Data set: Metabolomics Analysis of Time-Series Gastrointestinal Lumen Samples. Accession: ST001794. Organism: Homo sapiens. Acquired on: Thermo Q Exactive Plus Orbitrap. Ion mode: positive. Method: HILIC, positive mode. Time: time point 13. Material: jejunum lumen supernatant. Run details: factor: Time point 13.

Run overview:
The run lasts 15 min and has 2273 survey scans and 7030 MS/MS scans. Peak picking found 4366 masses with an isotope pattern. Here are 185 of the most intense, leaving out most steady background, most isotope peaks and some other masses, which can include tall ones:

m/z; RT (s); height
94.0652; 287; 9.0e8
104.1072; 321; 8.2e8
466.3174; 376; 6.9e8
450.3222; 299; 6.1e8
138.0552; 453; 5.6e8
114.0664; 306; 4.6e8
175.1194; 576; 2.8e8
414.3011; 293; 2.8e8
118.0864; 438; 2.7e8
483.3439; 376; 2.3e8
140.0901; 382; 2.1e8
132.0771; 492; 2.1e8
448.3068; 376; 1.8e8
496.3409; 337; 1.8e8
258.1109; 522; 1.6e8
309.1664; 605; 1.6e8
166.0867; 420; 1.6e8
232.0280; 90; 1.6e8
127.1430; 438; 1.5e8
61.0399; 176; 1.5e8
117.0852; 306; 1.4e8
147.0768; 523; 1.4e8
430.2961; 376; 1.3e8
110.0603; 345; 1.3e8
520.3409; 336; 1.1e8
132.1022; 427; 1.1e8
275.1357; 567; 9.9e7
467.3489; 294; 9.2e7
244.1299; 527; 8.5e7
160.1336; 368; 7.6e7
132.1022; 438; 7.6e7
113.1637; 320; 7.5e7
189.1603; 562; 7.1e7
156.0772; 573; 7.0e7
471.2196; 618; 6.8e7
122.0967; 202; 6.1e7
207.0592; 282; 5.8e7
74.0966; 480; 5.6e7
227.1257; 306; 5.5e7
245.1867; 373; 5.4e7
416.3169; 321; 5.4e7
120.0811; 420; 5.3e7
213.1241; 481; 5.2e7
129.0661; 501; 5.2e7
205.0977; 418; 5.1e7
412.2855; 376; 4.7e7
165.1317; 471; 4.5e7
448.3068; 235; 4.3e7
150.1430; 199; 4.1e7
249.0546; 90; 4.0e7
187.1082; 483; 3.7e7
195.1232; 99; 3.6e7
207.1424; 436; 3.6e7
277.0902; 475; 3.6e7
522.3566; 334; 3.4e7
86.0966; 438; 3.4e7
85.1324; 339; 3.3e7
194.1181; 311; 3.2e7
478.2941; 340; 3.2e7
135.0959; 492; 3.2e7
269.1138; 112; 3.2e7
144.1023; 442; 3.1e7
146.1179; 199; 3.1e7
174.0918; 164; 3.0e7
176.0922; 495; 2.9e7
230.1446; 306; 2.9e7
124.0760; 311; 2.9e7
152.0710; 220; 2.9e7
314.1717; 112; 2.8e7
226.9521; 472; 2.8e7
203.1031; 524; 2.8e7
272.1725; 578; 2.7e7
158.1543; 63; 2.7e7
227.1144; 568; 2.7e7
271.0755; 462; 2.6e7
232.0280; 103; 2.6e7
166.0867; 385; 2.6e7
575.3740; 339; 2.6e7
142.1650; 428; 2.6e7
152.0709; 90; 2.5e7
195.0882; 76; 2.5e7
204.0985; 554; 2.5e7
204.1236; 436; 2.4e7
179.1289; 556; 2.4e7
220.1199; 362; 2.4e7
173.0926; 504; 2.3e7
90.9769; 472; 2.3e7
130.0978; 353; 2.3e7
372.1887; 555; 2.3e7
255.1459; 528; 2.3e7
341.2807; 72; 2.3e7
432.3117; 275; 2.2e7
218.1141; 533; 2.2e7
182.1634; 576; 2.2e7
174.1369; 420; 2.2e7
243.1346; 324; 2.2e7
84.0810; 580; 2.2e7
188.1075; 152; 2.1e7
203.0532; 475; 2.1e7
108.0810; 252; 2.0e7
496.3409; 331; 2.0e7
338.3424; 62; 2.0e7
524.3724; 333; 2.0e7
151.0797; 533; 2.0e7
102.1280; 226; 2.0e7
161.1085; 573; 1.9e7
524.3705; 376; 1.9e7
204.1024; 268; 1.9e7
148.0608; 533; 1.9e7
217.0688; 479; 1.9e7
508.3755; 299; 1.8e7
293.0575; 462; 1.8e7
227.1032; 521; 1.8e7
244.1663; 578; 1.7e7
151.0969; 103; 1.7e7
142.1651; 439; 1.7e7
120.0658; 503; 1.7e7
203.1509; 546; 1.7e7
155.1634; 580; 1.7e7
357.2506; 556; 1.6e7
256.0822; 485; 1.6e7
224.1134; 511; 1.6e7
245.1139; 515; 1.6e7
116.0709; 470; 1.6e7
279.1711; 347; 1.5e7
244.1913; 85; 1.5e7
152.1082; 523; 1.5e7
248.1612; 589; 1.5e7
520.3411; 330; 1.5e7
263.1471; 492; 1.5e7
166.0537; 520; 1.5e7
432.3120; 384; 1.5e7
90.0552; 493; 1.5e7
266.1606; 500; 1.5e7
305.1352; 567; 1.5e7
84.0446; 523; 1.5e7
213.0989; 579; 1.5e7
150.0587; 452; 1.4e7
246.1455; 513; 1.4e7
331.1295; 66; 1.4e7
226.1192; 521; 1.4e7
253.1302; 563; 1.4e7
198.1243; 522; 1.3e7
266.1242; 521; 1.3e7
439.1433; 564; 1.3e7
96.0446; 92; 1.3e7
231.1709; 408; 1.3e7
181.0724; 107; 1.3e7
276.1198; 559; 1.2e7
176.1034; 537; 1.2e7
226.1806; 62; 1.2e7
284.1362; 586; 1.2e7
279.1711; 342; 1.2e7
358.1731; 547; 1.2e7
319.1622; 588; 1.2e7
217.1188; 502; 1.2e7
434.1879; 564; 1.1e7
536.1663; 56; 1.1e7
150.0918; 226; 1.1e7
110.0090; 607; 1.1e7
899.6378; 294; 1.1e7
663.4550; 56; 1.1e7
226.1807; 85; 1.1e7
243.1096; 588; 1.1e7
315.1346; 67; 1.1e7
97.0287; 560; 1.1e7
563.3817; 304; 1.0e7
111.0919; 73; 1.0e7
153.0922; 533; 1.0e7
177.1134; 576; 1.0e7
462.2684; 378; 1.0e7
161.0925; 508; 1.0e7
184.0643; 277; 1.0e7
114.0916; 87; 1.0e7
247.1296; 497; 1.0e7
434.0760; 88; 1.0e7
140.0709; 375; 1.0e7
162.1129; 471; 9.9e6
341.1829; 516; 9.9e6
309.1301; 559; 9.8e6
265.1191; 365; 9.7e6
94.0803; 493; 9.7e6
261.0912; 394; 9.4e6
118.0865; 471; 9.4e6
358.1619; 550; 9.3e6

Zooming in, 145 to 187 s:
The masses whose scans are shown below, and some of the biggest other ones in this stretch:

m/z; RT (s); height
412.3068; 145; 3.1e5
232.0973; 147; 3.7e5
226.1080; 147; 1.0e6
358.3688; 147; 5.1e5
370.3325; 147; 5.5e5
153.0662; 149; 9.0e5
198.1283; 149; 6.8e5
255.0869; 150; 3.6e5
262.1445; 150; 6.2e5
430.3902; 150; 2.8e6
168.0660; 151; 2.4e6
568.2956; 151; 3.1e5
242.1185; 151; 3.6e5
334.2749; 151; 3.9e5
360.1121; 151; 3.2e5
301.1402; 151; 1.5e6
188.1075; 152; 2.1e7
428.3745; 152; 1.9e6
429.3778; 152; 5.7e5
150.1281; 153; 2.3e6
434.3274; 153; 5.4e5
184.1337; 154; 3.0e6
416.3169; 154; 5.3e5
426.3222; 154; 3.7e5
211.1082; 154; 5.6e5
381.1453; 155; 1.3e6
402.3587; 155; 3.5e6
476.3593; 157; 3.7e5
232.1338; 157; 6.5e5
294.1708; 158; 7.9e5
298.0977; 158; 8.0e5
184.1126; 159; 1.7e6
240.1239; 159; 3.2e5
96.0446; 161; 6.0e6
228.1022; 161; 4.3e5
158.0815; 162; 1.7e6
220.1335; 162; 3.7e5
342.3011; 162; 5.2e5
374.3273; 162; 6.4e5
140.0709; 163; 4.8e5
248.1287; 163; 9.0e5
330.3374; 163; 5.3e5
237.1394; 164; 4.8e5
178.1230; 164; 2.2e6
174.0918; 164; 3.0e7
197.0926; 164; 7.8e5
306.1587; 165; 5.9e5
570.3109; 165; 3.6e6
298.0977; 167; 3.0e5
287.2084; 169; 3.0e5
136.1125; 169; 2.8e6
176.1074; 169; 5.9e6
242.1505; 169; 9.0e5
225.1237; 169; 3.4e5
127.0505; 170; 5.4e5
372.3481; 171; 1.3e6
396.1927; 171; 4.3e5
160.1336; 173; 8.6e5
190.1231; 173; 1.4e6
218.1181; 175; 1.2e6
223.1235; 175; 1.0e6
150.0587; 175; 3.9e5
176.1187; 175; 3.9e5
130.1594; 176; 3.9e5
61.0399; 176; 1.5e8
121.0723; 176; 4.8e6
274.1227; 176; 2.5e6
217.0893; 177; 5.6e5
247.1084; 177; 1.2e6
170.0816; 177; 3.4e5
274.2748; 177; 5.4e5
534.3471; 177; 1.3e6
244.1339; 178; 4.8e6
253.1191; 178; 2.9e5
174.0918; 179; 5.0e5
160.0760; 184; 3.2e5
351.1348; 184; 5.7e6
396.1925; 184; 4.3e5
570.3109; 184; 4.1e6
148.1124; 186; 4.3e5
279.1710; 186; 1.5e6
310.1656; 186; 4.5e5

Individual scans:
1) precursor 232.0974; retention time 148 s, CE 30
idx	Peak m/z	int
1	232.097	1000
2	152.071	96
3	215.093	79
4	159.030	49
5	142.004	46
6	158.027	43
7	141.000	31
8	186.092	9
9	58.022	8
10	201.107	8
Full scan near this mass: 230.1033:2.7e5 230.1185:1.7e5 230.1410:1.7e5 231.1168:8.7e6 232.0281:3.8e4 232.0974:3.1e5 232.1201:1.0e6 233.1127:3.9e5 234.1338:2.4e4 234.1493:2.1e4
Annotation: Small ions: 152.071 C8H10NO2+. Formula: undetermined. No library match. The spectrum may be mixed.

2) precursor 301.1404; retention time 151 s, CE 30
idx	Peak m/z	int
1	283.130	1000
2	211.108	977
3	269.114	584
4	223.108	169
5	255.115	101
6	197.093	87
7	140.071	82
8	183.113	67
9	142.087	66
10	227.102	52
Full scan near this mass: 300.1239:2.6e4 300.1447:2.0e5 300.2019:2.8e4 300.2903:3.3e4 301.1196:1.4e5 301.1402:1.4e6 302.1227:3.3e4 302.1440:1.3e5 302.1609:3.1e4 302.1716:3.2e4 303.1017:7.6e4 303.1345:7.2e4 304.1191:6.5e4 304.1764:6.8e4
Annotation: Ion C13H21N2O6+, likely [M+H]+ of C13H20N2O6; structure open.

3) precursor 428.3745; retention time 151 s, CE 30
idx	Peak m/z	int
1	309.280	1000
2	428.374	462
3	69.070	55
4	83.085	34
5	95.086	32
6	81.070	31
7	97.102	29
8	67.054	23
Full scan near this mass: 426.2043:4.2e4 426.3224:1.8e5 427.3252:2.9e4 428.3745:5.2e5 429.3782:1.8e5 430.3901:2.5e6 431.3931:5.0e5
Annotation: Ion formula C25H50NO4+; adduct and structure open.

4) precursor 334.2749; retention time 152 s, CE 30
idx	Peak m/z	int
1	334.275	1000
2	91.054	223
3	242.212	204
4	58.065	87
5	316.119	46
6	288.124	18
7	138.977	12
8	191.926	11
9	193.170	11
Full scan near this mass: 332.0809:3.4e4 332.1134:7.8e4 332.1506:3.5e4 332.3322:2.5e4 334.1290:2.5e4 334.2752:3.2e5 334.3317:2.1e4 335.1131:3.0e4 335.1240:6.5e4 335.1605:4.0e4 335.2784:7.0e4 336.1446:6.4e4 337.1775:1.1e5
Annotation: Ion C21H36NO2+, likely [M]+ of C21H36NO2; structure open. Class: Benzene and substituted derivatives.
Possible structures for C21H36NO2 [M]+ (probability):
C[N+](C)(CCCCCCCCCCCC(=O)O)Cc1ccccc1 (in silico): 0.20
none of these: 0.80

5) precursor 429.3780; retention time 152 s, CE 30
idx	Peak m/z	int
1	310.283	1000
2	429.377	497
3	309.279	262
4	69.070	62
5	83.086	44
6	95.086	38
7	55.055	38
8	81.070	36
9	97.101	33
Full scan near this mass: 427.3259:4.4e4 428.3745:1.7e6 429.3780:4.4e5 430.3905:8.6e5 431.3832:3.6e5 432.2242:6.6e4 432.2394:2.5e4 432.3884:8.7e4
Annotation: Ion formula C25H50NO4+; adduct and structure open. What was isolated is the M+1 isotope of that ion.

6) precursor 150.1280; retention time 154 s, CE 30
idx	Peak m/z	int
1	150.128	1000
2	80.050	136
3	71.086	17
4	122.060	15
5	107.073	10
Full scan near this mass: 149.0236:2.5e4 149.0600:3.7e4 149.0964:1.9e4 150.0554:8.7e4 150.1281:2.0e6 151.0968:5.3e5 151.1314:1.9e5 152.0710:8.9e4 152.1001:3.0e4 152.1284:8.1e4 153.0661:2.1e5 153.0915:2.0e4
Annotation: Ion formula C10H16N+; adduct and structure open. Class: Pyridines and derivatives.
Possible structures for C10H16N [M]+ (probability):
1-pentylpyridin-1-ium, CCCCC[n+]1ccccc1: 0.16
1-(3-methylbutyl)pyridin-1-ium, CC(C)CC[n+]1ccccc1: 0.10
none of these: 0.74

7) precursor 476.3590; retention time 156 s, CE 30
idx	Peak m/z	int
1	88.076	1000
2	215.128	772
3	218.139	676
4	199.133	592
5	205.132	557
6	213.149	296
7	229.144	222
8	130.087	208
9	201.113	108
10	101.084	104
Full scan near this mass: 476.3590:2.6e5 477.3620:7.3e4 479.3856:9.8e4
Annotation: Ion formula probably C25H50NO7+.

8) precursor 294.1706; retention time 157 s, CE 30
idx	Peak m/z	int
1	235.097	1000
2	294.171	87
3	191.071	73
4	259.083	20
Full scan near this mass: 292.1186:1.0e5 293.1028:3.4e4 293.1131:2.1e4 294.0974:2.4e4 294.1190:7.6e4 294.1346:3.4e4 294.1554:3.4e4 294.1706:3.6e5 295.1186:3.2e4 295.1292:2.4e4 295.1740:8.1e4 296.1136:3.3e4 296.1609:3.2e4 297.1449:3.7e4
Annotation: Ion formula C16H24NO4+; adduct and structure open.

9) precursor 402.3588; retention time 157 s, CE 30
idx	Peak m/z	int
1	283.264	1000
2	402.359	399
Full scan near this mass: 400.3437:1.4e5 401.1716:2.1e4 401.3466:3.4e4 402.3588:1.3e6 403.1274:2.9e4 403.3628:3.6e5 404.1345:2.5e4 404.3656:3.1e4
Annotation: Ion formula C23H48NO4+; adduct and structure open.
Possible structures (probability):
2-hexadecanoyloxyethyl-bis(2-hydroxyethyl)-methylazanium, CCCCCCCCCCCCCCCC(=O)OCC[N+](C)(CCO)CCO as [M]+: 0.45
2-(2-prop-2-enoxyethoxy)ethyl hexadecanoate, C=CCOCCOCCOC(=O)CCCCCCCCCCCCCCC as [M+NH4]+: 0.05
2-[2-[2-(methylamino)ethoxy]ethoxy]ethyl hexadecanoate, CCCCCCCCCCCCCCCC(=O)OCCOCCOCCNC as [M+H]+: 0.05
none of these: 0.45

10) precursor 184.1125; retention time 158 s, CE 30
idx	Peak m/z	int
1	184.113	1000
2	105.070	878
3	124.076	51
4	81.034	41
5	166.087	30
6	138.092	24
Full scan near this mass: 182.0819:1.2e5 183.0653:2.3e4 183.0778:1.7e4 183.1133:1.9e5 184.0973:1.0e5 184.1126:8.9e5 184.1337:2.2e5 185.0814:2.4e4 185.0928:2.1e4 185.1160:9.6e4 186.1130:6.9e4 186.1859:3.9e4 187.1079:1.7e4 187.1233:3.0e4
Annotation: Ion C13H14N+, likely [M]+ of C13H14N; structure open.
Possible structures for C13H14N [M]+ (probability):
1-[(3-methylphenyl)methyl]pyridin-1-ium, Cc1cccc(C[n+]2ccccc2)c1: 0.18
1-(2-phenylethyl)pyridin-1-ium, c1ccc(CC[n+]2ccccc2)cc1: 0.14
1-[(2-methylphenyl)methyl]pyridin-1-ium, Cc1ccccc1C[n+]1ccccc1: 0.08
none of these: 0.60

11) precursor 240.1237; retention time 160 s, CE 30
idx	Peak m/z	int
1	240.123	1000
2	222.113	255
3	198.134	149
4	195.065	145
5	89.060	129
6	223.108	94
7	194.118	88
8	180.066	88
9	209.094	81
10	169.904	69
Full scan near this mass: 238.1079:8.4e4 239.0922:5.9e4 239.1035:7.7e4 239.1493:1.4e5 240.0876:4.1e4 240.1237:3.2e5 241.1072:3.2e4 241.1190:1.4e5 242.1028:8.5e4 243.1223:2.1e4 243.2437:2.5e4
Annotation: Neutral losses: H2O to 222.113, C2H7N to 195.065, CH2O2 to 194.118. Ion formula probably C12H18NO4+.

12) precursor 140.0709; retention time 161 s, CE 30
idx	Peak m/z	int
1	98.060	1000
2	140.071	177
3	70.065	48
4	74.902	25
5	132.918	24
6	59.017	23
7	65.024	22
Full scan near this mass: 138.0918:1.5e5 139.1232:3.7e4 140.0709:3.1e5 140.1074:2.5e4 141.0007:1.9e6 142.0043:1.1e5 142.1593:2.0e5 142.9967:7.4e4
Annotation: Ion formula C7H10NO2+; adduct and structure open.
Possible structures for C7H11NO3 [M+H-H2O]+ (probability):
2-oxo-1-pyrrolidinepropionate, O=C(O)CCN1CCCC1=O: 0.44
none of these: 0.56

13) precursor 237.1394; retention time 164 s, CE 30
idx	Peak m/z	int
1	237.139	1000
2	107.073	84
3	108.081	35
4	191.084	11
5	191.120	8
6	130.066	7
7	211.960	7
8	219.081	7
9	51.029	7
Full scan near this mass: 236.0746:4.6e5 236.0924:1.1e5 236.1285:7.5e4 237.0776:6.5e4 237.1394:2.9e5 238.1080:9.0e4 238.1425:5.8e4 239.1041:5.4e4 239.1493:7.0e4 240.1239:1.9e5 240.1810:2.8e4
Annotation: Ion formula C16H17N2+; adduct and structure open.

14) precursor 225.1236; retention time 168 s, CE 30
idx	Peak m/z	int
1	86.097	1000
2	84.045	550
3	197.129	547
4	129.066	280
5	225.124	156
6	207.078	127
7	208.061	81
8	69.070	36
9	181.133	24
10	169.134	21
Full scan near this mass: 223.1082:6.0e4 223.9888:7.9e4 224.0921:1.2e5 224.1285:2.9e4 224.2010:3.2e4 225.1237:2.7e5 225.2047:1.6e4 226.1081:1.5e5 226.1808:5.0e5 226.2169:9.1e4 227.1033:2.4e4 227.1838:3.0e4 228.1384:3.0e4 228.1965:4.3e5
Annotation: Ion formula C11H17N2O3+; adduct and structure open. Class: Carboxylic acids and derivatives.
Possible structures (probability):
Pyroglutamylleucine, CC(C)CC(NC(=O)C1CCC(=O)N1)C(=O)O as [M+H-H2O]+: 0.14
CC(C)CC1NC(=O)C(CCC(=O)O)NC1=O as [M+H-H2O]+: 0.13
CC(C)CC1NC(=O)C2CC(=O)CN2C1=O as [M+H]+ (in silico): 0.03
none of these: 0.70

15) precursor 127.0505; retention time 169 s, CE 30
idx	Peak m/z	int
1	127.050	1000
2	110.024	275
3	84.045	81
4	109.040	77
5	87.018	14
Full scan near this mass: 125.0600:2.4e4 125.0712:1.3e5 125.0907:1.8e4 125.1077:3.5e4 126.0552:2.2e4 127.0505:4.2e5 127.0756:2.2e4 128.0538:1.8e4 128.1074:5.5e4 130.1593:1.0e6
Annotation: Ion C5H7N2O2+, likely [M+H]+ of C5H6N2O2; structure open. Class: Diazines.
Possible structures for C5H6N2O2 [M+H]+ (probability):
Thymine, Cc1cnc(O)nc1O: 0.32
6-methyl-1H-pyrimidine-2,4-dione, Cc1cc(=O)[nH]c(=O)[nH]1: 0.07
none of these: 0.61

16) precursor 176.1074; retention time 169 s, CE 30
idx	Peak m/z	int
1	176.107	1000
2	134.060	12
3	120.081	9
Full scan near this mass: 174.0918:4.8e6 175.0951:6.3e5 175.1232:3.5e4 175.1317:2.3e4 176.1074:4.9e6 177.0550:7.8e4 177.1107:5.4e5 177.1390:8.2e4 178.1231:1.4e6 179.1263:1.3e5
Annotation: Ion formula C11H14NO+; adduct and structure open.

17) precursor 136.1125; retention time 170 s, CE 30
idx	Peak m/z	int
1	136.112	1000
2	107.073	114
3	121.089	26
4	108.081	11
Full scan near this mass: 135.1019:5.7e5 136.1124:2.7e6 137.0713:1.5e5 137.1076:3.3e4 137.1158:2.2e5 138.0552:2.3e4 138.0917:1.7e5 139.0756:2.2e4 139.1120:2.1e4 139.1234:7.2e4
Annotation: Ion formula C9H14N+; adduct and structure open.

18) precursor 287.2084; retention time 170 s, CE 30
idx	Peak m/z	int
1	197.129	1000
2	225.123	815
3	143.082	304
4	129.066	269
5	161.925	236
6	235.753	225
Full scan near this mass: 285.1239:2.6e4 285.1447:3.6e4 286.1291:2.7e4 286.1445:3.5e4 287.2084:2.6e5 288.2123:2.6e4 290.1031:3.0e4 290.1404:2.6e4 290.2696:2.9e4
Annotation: Small ions: 143.082 C6H11N2O2+, 129.066 C5H9N2O2+. Formula: undetermined. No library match.

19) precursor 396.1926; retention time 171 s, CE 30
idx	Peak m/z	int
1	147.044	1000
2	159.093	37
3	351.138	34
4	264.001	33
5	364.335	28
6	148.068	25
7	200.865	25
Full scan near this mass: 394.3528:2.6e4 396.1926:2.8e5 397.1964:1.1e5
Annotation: Ion formula C22H26N3O4+; adduct and structure open.

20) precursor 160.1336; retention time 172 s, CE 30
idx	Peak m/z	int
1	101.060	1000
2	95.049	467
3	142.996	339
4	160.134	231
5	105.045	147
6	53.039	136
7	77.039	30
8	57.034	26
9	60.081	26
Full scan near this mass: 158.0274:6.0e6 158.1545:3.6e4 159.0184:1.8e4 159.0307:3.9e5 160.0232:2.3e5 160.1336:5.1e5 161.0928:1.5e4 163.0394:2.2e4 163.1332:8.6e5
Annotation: Ion formula C8H18NO2+; adduct and structure open.

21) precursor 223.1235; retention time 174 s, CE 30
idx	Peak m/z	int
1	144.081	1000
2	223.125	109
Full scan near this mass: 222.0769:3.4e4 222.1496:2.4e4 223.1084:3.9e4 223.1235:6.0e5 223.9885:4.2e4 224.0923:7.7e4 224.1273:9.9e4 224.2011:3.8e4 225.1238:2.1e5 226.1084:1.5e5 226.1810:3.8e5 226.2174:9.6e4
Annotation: Ion formula C15H15N2+; adduct and structure open. Class: Indoles and derivatives.

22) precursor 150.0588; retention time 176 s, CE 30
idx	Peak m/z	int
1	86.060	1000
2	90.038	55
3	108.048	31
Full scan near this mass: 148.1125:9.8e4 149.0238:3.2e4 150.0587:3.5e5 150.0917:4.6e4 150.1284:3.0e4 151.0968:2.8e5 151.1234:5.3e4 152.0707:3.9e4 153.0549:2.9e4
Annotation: Ion C5H12NO2S+, likely [M+H]+ of C5H11NO2S; structure open.

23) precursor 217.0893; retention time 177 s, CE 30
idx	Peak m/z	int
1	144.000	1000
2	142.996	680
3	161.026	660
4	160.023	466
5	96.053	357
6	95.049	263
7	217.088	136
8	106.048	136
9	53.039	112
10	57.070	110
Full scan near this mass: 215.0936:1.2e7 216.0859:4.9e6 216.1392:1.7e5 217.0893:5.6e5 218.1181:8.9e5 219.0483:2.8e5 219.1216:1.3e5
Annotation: Likely magnesium adduct ion: MgC4H16N3O4Na+.

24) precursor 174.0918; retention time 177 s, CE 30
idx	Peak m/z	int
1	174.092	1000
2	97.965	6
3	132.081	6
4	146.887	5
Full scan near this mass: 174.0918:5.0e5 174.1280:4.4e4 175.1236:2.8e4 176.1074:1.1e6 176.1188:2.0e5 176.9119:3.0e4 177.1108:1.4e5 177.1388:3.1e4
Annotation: Neutral losses: C2H2O to 132.081. Ion formula probably C11H12NO+.

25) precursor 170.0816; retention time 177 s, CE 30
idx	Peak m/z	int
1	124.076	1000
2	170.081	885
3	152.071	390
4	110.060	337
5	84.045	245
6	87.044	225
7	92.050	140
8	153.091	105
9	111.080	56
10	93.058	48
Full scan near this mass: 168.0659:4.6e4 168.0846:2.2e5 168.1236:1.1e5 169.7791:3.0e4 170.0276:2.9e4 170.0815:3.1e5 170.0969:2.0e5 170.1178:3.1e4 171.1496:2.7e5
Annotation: Ion C8H12NO3+, likely [M+H]+ of C8H11NO3; structure open.

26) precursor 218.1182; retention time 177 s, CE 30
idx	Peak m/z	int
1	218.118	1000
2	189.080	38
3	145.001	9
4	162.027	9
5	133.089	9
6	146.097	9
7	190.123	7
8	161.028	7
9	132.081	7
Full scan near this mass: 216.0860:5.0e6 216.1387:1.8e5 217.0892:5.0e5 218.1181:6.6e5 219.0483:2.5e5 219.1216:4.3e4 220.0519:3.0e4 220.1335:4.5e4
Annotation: Neutral losses: CO to 190.123. Ion formula probably C13H16NO2+. This scan alone may not settle the call.

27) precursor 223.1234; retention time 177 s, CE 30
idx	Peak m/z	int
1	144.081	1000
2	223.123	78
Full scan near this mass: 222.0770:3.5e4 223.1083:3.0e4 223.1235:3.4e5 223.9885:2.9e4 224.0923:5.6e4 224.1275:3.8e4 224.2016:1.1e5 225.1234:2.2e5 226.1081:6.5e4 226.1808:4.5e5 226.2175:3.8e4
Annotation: Ion formula probably C15H15N2+.
Possible structures for C15H15N2 [M]+ (probability):
3-(2-pyridin-1-ium-1-ylethyl)-1H-indole, c1cc[n+](CCc2c[nH]c3ccccc23)cc1: 0.20
none of these: 0.80

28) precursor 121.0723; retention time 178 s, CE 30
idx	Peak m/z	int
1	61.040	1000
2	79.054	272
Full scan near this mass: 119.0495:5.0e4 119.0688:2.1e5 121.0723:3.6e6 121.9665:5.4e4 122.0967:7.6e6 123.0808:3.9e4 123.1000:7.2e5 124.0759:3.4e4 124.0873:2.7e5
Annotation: Ion formula probably C2H9N4O2+.

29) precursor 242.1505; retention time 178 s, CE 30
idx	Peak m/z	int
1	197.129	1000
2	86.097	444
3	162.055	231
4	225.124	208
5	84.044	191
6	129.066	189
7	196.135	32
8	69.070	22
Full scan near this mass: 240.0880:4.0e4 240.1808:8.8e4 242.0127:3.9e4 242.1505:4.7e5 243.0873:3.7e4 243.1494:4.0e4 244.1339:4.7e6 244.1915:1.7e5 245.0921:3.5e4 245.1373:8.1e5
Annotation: Neutral losses: NH3 to 225.124, CH3NO to 197.129. [M+H]+ of C11H19N3O3; a weak lead is CC(C)CC1NC(=O)C(CCC(N)=O)NC1=O or something close to it. Class: Carboxylic acids and derivatives.

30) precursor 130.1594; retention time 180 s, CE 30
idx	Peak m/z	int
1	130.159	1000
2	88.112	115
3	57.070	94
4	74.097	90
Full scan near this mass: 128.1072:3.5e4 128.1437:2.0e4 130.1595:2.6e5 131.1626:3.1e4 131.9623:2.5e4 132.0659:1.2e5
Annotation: Ion formula C8H20N+; adduct and structure open. Class: Organonitrogen compounds.

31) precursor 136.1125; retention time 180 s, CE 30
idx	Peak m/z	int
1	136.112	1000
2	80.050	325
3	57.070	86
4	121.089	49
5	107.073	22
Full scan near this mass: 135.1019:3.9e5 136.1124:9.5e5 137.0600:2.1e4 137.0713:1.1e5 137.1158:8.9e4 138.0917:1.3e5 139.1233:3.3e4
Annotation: Ion formula C9H14N+; adduct and structure open.

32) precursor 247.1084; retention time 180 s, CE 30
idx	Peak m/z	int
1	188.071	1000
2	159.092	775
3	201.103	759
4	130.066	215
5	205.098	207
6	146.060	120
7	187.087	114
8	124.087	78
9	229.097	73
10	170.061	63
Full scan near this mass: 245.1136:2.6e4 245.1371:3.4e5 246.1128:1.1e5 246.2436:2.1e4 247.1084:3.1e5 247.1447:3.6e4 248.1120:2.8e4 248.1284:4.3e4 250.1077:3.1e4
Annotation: [M+H]+ of N-Acetyltryptophan (C13H14N2O3); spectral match. CC(O)=NC(Cc1c[nH]c2ccccc12)C(=O)O. (Organic acids and derivatives / Carboxylic acids and derivatives)

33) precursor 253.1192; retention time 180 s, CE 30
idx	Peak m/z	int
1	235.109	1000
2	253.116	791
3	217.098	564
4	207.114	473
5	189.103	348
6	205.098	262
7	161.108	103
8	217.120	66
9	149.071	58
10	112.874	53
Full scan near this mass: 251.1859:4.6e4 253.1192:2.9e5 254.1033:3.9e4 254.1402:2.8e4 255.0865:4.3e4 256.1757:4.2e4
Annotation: Neutral losses: H2O to 235.109, 2 H2O to 217.098, CH2O2 to 207.114, CH2O2 + H2O to 189.103. Small ions: 161.108 C10H13N2+. Formula: undetermined. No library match.

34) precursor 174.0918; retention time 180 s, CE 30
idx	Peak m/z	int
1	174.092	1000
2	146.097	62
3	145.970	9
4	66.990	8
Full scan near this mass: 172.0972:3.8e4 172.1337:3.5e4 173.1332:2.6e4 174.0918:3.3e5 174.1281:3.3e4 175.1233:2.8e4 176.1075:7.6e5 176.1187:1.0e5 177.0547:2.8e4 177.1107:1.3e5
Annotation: Ion formula C11H12NO+; adduct and structure open.

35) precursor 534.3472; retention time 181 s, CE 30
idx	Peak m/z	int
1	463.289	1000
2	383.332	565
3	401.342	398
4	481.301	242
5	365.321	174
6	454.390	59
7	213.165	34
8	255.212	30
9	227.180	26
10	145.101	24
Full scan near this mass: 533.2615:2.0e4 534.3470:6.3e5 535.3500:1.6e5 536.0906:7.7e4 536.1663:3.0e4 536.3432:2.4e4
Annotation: Ion C27H52NO7S+, likely [M+NH4]+ of C27H48O7S; structure open. Class: Steroids and steroid derivatives.

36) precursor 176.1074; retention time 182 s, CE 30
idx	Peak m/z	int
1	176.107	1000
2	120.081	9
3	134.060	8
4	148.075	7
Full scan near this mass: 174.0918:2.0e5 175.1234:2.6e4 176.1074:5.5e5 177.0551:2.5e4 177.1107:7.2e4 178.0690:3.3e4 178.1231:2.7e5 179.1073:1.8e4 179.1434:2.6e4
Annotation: Ion formula C11H14NO+; adduct and structure open.

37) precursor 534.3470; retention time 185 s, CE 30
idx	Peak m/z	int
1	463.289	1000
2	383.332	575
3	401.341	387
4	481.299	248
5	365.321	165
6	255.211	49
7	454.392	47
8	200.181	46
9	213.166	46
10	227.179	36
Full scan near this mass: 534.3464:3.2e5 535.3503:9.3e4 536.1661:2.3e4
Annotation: Ion C27H52NO7S+, likely [M+NH4]+ of C27H48O7S; structure open. Class: Steroids and steroid derivatives.

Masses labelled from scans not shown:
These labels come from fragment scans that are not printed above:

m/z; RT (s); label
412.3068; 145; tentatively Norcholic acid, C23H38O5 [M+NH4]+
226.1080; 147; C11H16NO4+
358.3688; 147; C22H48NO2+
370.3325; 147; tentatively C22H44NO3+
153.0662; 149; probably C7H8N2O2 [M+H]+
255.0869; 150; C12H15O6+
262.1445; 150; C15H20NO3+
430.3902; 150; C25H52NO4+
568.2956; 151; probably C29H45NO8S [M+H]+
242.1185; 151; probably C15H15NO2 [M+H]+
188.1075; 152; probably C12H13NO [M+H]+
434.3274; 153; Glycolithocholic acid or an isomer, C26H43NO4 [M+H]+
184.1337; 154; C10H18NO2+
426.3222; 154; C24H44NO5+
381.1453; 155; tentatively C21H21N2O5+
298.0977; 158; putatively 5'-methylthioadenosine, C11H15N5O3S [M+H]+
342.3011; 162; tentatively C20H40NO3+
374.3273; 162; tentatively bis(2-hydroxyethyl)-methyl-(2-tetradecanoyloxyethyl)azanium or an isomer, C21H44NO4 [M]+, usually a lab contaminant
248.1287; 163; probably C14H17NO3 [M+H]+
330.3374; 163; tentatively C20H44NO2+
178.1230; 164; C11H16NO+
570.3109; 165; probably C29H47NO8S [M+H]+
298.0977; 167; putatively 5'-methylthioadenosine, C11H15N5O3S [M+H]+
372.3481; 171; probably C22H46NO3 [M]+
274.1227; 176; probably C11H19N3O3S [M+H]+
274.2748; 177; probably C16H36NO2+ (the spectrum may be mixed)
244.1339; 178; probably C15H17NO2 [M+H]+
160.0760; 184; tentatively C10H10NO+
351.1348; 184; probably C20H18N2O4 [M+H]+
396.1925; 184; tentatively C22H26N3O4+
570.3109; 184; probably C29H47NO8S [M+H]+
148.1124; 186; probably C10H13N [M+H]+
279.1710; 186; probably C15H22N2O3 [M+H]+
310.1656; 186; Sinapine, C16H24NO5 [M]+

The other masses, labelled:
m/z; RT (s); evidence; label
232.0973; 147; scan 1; unknown
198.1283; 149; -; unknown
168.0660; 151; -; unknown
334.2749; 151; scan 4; probably C21H36NO2 [M]+
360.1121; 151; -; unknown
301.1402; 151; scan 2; probably C13H20N2O6 [M+H]+
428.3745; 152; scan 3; C25H50NO4+
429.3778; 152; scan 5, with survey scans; probably an isotope peak of 428.3745
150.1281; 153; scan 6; C10H16N+
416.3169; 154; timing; probably [M+H-H2O]+ of the molecule that gives 434.3274 (Glycolithocholic acid or an isomer)
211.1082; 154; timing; probably an in-source fragment of the molecule that gives 301.1402 (C13H20N2O6)
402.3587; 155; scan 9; C23H48NO4+
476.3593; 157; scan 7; tentatively C25H50NO7+
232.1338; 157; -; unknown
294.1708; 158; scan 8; C16H24NO4+
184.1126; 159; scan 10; probably C13H14N [M]+
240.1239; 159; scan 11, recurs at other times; tentatively C12H18NO4+ (perhaps background, or a peak's tail)
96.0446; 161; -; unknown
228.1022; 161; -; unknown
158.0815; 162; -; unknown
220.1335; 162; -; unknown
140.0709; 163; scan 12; C7H10NO2+
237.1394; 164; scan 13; C16H17N2+
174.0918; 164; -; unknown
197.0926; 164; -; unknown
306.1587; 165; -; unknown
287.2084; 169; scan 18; unknown
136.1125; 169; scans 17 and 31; C9H14N+
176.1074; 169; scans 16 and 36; C11H14NO+
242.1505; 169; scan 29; tentatively CC(C)CC1NC(=O)C(CCC(N)=O)NC1=O or an isomer, C11H19N3O3 [M+H]+
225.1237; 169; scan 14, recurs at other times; C11H17N2O3+ (perhaps background, or a peak's tail)
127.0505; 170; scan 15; probably C5H6N2O2 [M+H]+
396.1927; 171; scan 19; C22H26N3O4+
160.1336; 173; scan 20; C8H18NO2+
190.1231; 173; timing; probably an in-source fragment of the molecule that gives 218.1181 (tentatively C13H16NO2+)
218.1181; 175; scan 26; tentatively C13H16NO2+
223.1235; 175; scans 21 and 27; C15H15N2+
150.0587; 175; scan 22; probably C5H11NO2S [M+H]+
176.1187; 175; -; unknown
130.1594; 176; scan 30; C8H20N+
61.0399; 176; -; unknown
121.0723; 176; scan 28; tentatively C2H9N4O2+
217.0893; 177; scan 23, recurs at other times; probably a magnesium adduct ion (perhaps background, or a peak's tail)
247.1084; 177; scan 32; putatively N-Acetyltryptophan, C13H14N2O3 [M+H]+
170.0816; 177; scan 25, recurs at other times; probably C8H11NO3 [M+H]+ (perhaps background, or a peak's tail)
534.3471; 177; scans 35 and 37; probably C27H48O7S [M+NH4]+
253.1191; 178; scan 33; unknown
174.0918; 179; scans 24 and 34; tentatively C11H12NO+

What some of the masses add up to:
- At 151 s, 2 masses probably come from one molecule, C13H20N2O6: 301.1402 [M+H]+ and 211.1082 fragment.
- At 153 s, 2 masses probably come from one molecule, Glycolithocholic acid or an isomer (C26H43NO4): 434.3274 [M+H]+ and 416.3169 [M+H-H2O]+.